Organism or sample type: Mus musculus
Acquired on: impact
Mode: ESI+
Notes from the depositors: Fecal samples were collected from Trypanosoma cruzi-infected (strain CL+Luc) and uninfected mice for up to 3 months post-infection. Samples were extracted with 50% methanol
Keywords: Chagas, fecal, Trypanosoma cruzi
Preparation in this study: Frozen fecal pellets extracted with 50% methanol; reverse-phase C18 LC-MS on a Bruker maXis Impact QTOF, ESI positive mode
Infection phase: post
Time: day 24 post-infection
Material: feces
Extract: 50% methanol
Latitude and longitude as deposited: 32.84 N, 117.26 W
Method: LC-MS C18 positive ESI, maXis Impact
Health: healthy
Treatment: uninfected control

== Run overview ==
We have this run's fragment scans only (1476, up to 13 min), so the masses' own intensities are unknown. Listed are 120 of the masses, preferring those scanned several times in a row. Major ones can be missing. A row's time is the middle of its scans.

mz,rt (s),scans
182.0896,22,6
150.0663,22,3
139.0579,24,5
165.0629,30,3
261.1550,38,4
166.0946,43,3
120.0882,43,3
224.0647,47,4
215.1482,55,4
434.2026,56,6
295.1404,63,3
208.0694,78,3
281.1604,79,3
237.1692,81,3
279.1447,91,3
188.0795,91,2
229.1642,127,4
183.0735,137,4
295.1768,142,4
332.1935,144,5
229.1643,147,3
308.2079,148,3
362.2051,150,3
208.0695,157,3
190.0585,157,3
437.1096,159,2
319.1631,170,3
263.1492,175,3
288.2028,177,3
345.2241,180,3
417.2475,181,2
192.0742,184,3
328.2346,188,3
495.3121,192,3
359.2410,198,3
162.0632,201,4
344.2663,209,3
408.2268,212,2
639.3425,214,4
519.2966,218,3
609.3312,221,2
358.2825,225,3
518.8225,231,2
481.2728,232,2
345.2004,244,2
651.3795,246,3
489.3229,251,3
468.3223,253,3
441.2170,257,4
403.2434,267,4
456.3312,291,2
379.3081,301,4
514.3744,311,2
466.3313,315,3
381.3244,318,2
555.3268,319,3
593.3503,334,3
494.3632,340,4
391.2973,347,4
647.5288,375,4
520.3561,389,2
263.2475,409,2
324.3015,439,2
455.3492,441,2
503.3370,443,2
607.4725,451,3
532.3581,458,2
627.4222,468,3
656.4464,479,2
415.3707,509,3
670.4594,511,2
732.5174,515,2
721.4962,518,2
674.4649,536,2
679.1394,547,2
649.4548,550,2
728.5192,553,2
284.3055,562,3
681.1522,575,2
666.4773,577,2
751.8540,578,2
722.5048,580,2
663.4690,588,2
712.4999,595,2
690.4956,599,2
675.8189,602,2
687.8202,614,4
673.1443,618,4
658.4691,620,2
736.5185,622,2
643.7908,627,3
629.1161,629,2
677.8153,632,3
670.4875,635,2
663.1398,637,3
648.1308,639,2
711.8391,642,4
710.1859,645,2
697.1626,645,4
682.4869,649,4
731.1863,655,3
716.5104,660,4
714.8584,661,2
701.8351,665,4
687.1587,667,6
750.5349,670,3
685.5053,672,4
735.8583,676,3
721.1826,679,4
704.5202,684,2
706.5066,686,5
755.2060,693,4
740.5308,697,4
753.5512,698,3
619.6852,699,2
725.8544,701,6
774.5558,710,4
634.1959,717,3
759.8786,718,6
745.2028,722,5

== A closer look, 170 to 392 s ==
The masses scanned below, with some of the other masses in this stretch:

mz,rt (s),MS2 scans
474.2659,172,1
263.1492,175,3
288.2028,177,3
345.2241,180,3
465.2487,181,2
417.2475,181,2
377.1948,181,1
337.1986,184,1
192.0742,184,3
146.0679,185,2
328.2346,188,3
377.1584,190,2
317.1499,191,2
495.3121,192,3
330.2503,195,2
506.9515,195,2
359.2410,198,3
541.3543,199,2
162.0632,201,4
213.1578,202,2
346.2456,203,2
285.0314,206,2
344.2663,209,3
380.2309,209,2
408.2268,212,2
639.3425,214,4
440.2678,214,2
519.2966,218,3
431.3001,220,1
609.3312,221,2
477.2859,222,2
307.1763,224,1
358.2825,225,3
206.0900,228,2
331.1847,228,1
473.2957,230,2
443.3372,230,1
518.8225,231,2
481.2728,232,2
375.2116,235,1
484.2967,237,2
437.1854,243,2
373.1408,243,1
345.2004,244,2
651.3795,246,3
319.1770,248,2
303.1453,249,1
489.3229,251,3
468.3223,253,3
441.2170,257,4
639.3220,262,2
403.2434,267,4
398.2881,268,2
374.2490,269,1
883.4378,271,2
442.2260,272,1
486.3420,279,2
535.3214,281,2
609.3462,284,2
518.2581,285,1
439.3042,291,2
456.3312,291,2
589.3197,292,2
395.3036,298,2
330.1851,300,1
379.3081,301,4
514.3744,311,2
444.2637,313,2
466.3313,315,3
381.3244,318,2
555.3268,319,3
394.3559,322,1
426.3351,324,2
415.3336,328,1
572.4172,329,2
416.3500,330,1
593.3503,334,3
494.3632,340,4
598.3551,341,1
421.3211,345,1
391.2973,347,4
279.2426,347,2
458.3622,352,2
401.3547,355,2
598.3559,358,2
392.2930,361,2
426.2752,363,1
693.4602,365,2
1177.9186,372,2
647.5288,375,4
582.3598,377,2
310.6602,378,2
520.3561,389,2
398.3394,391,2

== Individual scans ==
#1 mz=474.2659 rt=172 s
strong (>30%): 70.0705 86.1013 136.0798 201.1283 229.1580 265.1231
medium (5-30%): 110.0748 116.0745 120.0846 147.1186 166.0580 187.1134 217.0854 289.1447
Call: Formula: undetermined. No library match.

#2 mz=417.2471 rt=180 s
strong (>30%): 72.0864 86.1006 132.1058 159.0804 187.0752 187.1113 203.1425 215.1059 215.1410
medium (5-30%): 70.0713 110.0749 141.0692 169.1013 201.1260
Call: Formula: undetermined. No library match.

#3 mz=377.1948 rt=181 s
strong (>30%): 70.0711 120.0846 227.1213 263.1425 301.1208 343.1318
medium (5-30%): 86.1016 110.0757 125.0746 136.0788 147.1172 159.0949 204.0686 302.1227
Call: Composition C16H29N2O8+; not identified further. A better scan would help confirm this. Some main peaks are unassigned, so the spectrum may be mixed.

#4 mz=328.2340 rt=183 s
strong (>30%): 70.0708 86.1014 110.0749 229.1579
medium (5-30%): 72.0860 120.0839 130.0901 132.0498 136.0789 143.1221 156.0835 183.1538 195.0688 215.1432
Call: Tentative composition C14H34NO7+. This spectrum alone may not be enough to confirm it. Some main peaks are unassigned, so the spectrum may be mixed.

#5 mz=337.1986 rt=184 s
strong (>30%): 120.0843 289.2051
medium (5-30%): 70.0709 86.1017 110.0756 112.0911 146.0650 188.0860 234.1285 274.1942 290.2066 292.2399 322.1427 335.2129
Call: Probably not a sample metabolite as such: calcium adduct ion, CaC14H35NO3S+.

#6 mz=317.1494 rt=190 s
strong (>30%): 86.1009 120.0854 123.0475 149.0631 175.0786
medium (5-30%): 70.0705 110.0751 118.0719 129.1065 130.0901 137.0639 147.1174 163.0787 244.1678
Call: Tentative composition C15H22N2NaO4+. Another ion of the same compound would help confirm this. Some main peaks are unassigned, so the spectrum may be mixed.

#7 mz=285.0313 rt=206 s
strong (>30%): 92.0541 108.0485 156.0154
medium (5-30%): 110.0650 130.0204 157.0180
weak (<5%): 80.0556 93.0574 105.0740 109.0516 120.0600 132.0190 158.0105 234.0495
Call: Candidate ion formulas, none certain: C7H14N2O6PS+, score 0.11. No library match.

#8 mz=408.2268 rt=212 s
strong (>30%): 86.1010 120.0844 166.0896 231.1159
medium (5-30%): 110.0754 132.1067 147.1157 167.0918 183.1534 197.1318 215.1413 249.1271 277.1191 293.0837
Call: Formula: undetermined. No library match.

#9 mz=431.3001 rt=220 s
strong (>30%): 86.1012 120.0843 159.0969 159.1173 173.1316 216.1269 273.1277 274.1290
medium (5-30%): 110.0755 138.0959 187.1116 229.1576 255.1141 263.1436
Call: Formula: undetermined. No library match.

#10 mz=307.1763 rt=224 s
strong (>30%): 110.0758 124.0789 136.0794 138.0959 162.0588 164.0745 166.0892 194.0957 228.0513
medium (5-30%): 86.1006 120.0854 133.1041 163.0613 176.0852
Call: Tentative composition C15H23N4O3+. This spectrum alone may not be enough to confirm it. Some main peaks are unassigned, so the spectrum may be mixed.

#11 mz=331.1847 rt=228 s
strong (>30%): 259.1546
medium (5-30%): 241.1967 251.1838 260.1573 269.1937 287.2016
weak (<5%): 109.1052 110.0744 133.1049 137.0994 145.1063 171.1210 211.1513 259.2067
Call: Candidate ion formulas, none certain: C19H27N2OS+, score 0.11. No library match.

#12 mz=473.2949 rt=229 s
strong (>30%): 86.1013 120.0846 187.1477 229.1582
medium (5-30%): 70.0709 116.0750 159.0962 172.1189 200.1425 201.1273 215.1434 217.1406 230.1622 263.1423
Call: Tentative composition C22H41N4O7+. A better scan would help confirm this.

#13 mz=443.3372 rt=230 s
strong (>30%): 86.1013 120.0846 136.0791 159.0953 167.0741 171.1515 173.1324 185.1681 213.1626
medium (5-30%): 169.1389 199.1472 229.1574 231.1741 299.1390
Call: Formula: undetermined. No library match.

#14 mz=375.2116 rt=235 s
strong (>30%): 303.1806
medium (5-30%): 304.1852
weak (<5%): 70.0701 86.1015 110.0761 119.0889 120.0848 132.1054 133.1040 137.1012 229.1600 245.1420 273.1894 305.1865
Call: Candidate ion formulas, none certain: C21H31N2O2S+, score 0.10. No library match.

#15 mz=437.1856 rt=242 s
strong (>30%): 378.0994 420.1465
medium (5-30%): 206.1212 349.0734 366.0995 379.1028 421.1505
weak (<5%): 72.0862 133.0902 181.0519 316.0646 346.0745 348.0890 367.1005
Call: Candidate ion formulas, none certain: C23H25N4O5+, score 0.20. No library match.

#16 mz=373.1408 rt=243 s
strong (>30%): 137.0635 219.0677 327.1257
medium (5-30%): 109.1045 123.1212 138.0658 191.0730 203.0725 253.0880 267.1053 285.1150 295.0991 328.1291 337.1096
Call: Probably not a sample metabolite as such: calcium adduct ion, CaC12H29O10+.

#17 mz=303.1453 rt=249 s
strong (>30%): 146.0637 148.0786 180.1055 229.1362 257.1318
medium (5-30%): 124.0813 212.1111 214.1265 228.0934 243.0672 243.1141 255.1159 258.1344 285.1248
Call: Formula: undetermined. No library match.

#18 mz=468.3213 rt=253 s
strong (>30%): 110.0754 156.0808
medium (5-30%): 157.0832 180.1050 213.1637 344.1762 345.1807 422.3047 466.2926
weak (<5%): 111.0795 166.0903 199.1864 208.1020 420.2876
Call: Tentatively CCC=CCC=CCC=CCC=CCC=CCCCCCC(=O)NC(Cc1ncc[nH]1)C(=O)O or a related isomer (C28H41N3O3, [M+H]+). A better scan would help confirm this.
Annotated peaks: 156.0808 C11H10N+ | 213.1637 C16H21+
Possible structures for C28H41N3O3 [M+H]+ (probability): CCC=CCC=CCC=CCC=CCC=CCCCCCC(=O)NC(Cc1ncc[nH]1)C(=O)O: 0.18 | not listed: 0.82

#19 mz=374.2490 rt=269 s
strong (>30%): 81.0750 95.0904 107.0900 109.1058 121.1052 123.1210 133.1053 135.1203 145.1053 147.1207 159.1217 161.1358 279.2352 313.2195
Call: Formula: undetermined. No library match.

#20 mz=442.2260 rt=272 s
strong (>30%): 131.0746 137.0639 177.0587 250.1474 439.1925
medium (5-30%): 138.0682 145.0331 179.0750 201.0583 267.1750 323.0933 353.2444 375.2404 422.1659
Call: Candidate ion formulas, none certain: C22H36NO6S+, score 0.12. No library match.

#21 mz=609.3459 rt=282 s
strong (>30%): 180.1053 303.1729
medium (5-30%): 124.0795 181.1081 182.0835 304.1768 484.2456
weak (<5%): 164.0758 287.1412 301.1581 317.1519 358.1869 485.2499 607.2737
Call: Tentative composition C40H46N2NaO2+. Another ion of the same compound would help confirm this. Some main peaks are unassigned, so the spectrum may be mixed.

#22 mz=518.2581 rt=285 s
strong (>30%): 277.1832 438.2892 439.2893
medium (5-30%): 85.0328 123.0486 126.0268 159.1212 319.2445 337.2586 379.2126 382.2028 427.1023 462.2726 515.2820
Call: Losses from the precursor: HPO3 to 438.2892. Formula: undetermined. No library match.

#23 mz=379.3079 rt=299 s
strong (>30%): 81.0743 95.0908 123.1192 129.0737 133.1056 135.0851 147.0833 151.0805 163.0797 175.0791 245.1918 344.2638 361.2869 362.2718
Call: Formula: undetermined. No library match.

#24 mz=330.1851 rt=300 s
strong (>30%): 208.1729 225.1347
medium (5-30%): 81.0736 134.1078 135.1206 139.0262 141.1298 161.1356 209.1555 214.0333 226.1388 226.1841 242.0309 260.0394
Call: Formula: undetermined. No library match.

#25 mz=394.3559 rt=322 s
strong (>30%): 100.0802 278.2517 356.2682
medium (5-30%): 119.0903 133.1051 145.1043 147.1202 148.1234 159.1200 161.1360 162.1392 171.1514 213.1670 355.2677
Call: Formula: undetermined. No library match.

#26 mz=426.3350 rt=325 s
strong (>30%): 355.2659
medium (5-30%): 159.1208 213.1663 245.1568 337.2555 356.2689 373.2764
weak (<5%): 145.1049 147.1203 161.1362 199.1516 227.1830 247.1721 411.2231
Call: Candidate ion formulas, none certain: C28H44NO2+, score 0.09. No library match.

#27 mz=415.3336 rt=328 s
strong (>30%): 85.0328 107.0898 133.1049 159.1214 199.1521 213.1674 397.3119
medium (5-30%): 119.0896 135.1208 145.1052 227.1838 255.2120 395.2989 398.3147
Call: Formula: undetermined. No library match.

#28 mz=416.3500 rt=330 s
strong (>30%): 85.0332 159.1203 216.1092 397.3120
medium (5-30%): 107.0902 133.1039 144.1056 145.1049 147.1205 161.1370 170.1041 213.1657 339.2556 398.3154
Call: Tentative composition C27H46NO2+. A better scan would help confirm this. Some main peaks are unassigned, so the spectrum may be mixed.

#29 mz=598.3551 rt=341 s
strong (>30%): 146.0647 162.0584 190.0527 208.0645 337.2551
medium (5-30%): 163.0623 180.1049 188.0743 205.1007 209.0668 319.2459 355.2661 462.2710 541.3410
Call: Candidate ion formulas, none certain: C30H52N3O7S+, score 0.11. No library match.

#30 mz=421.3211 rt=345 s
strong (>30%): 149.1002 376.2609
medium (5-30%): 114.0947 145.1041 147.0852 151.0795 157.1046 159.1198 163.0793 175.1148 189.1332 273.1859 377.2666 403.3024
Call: Losses from the precursor: C2H7N to 376.2609. Formula: undetermined. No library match.

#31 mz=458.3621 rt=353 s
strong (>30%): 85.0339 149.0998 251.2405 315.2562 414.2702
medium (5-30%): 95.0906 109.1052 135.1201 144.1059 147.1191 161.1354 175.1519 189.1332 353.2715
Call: Formula: undetermined. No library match.

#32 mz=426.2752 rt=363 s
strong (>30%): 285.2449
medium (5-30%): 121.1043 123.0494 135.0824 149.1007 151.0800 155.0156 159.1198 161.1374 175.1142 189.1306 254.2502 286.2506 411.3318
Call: Formula: undetermined. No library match.

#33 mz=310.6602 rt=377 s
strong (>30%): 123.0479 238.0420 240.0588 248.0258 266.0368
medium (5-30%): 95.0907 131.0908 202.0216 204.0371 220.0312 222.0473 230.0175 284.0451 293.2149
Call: Formula: undetermined. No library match.

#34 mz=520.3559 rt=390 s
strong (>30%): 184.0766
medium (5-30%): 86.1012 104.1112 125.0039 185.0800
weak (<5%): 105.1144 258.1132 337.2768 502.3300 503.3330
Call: Candidate ion formulas, none certain: C29H50N3O3S+, score 0.09. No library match.

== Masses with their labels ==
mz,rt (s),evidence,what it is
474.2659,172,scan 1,unlabelled
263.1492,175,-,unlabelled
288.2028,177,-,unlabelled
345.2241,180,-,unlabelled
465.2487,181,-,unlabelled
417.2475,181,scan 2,unlabelled
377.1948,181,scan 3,probably C16H29N2O8+ (the spectrum may be mixed)
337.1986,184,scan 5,probably a calcium adduct ion
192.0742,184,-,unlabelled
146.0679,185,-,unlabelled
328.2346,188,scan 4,tentatively C14H34NO7+ (the spectrum may be mixed)
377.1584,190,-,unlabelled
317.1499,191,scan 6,tentatively C15H22N2NaO4+ (the spectrum may be mixed)
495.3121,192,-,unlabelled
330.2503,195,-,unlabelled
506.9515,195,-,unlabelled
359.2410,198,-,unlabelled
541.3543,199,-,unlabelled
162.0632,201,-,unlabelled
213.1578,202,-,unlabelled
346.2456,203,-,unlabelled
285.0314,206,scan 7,unlabelled
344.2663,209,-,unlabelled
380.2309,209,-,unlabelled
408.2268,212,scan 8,unlabelled
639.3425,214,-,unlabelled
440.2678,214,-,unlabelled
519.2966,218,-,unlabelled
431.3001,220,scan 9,unlabelled
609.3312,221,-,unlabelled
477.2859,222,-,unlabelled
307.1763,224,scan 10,tentatively C15H23N4O3+ (the spectrum may be mixed)
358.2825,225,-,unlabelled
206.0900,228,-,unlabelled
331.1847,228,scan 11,unlabelled
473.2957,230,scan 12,tentatively C22H41N4O7+
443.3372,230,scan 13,unlabelled
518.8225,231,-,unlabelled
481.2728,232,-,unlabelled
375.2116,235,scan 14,unlabelled
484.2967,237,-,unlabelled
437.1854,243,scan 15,unlabelled
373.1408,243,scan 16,probably a calcium adduct ion
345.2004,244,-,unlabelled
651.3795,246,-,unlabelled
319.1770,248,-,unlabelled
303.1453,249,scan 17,unlabelled
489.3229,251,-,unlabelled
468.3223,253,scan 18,"tentatively CCC=CCC=CCC=CCC=CCC=CCCCCCC(=O)NC(Cc1ncc[nH]1)C(=O)O or an isomer, C28H41N3O3 [M+H]+"
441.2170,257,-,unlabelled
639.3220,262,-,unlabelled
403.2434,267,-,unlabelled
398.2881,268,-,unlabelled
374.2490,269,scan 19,unlabelled
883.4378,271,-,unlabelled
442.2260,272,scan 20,unlabelled
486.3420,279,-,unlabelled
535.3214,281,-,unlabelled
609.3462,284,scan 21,tentatively C40H46N2NaO2+ (the spectrum may be mixed)
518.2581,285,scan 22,unlabelled
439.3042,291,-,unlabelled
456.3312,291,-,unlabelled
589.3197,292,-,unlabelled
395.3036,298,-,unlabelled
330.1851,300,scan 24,unlabelled
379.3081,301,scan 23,unlabelled
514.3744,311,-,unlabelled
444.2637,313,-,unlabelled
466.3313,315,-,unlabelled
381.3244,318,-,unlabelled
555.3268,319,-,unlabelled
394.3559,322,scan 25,unlabelled
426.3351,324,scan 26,unlabelled
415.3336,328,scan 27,unlabelled
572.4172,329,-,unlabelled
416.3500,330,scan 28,tentatively C27H46NO2+ (the spectrum may be mixed)
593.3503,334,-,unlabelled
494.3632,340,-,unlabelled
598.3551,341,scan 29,unlabelled
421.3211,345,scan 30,unlabelled
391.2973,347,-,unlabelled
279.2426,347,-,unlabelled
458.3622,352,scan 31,unlabelled
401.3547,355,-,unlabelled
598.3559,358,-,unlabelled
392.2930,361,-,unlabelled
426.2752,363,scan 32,unlabelled
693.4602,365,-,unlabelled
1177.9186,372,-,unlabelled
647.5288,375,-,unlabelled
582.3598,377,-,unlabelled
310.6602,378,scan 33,unlabelled
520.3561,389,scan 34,unlabelled
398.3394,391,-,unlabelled